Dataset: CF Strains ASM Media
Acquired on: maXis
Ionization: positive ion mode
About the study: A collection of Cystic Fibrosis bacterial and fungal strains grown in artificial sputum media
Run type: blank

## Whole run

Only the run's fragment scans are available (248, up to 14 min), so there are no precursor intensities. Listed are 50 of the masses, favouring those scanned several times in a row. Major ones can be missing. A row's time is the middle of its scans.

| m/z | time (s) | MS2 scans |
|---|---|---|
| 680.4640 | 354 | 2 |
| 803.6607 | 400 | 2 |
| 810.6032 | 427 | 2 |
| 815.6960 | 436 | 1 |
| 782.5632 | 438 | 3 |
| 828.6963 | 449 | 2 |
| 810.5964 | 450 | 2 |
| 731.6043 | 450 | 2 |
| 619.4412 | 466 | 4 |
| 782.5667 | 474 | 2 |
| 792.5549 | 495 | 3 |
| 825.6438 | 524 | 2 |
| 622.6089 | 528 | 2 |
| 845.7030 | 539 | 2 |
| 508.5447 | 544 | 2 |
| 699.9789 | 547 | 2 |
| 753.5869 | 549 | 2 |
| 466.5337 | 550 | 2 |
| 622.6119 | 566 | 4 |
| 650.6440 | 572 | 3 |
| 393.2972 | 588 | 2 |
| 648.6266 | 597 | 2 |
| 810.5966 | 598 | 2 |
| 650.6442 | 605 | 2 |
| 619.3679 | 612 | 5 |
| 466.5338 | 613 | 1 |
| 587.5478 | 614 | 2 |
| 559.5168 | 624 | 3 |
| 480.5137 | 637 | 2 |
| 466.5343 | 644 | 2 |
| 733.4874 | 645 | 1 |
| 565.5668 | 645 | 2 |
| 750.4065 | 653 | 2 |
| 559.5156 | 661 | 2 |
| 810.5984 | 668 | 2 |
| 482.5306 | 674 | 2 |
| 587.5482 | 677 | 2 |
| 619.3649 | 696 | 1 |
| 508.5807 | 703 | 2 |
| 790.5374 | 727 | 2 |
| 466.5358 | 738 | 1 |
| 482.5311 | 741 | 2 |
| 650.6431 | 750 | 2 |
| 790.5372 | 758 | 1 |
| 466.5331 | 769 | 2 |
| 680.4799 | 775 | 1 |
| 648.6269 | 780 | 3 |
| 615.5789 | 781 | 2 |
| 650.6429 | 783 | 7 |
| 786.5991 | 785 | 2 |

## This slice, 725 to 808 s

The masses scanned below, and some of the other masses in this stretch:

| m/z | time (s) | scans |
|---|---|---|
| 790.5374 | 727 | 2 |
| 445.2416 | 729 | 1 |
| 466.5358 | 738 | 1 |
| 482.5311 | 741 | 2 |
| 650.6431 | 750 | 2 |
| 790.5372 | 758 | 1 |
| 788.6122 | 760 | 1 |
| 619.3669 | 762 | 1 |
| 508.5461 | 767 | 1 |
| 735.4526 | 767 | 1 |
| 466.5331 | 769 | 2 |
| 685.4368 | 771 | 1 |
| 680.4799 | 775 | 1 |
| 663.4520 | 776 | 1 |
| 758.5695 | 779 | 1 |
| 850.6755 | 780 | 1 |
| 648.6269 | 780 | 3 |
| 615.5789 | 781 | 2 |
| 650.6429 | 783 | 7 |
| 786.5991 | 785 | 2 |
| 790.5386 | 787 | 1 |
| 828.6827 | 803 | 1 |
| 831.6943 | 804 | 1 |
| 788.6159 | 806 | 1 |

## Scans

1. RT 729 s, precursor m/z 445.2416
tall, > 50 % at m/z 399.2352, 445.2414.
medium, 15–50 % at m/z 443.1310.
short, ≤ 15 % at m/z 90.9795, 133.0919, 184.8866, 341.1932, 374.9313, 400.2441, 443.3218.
Precursor loses CH2O2 to 399.2352. No formula scored well. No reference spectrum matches.

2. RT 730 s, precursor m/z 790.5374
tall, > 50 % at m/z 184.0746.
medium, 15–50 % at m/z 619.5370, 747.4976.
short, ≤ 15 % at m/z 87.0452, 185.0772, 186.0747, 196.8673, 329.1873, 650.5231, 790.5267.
Tentative composition C45H77NO8P+. Confidence 0.78.
Assigned peaks:
87.0452 = C4H7O2+
186.0747 = C8H12NO4+
650.5231 = C39H73NO4P+ (loss of C6H4O4)
747.4976 = C43H72O8P+ (loss of C2H5N)

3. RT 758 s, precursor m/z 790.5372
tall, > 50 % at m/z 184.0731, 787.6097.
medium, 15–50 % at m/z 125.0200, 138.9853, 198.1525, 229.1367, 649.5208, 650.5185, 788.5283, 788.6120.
Tentative composition C45H77NO8P+.

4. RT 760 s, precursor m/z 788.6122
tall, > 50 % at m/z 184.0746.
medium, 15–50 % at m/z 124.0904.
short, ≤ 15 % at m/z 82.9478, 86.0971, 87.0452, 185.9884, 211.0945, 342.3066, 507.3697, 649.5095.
Fragments are those of a phosphatidylcholine. Mass fits PC 36:1, C44H86NO8P, as [M+H]+.
Assigned peaks:
86.0971 = C5H12N+
87.0452 = C4H7O2+

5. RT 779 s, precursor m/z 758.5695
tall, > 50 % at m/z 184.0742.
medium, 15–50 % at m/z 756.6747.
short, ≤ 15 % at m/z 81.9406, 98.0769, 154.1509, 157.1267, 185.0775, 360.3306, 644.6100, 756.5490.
[M+H]+ of PC 34:2, C42H80NO8P. Confidence 1.00.

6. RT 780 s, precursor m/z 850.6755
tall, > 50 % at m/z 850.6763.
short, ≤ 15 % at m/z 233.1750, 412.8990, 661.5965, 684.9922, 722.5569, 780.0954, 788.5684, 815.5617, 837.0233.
Tentative composition C50H93NO7P+. This spectrum alone may not be enough to confirm it.

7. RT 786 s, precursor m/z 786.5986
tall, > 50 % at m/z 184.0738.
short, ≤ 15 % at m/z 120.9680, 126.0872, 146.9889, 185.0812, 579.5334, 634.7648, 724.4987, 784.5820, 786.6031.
phosphatidylcholine; PC 36:2; C44H84NO8P; [M+H]+.
Assigned peaks:
120.9680 = C2H2O4P+
184.0738 = C5H15NO4P+
185.0812 = C9H13O4+
579.5334 = C37H71O4+
786.6031 = C44H85NO8P+ precursor

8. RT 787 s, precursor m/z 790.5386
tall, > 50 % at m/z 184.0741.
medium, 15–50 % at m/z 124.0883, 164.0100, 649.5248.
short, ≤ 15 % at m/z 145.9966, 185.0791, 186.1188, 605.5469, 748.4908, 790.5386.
Tentative composition C45H77NO8P+. Confidence 0.77.
Assigned peaks:
164.0100 = C4H7NO4P+
184.0741 = C5H15NO4P+
649.5248 = C43H69O4+ (loss of C2H8NO4P)
748.4908 = C42H71NO8P+ (loss of C3H6)
790.5386 = C45H77NO8P+ precursor

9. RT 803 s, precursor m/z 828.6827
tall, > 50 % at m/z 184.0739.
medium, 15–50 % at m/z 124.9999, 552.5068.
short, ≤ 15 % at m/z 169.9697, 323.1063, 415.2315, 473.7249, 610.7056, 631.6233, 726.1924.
[M+H]+ of PC O-40:2, C48H94NO7P (rule-based lipid annotation).
Assigned peaks:
124.9999 = C2H6O4P+
184.0739 = C5H15NO4P+
631.6233 = C46H79+

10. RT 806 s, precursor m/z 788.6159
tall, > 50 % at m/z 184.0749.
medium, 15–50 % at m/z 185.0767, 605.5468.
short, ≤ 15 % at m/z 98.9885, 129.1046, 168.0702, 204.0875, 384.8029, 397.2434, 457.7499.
PC 36:1, C44H86NO8P, [M+H]+; phosphatidylcholine by its class-specific fragments. Only the total of carbons and double bonds is known.
Assigned peaks:
204.0875 = C8H14NO5+

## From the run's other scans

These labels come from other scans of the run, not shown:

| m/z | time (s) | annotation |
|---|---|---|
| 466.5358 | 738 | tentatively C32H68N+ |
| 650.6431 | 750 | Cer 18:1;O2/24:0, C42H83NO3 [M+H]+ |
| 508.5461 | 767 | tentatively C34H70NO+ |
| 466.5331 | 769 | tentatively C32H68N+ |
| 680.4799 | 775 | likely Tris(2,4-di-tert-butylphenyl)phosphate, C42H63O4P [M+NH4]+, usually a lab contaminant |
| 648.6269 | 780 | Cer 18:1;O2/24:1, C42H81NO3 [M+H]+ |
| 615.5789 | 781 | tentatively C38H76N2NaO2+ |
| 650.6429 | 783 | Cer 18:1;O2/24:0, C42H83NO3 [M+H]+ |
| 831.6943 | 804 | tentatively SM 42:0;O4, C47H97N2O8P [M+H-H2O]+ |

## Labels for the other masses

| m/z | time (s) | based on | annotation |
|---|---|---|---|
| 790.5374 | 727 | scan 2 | tentatively C45H77NO8P+ |
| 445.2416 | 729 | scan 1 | unlabelled |
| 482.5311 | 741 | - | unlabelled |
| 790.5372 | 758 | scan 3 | tentatively C45H77NO8P+ |
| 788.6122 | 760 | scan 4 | PC 36:1, C44H86NO8P [M+H]+ |
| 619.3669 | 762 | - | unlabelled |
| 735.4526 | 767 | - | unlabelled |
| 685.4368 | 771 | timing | probably [M+Na]+ of the molecule that gives 680.4799 (likely Tris(2,4-di-tert-butylphenyl)phosphate), usually a lab contaminant |
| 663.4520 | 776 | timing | probably [M+H]+ of the molecule that gives 680.4799 (likely Tris(2,4-di-tert-butylphenyl)phosphate), usually a lab contaminant |
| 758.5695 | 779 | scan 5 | PC 34:2, C42H80NO8P [M+H]+ |
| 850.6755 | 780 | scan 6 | tentatively C50H93NO7P+ |
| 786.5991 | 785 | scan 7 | PC 36:2, C44H84NO8P [M+H]+ |
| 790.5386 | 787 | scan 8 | tentatively C45H77NO8P+ |
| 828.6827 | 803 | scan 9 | PC O-40:2, C48H94NO7P [M+H]+ |
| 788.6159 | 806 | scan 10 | PC 36:1, C44H86NO8P [M+H]+ |

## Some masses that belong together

- At 775 s, 3 masses probably come from one molecule, likely Tris(2,4-di-tert-butylphenyl)phosphate (C42H63O4P), usually a lab contaminant: 680.4799 [M+NH4]+, 663.4520 [M+H]+ and 685.4368 [M+Na]+.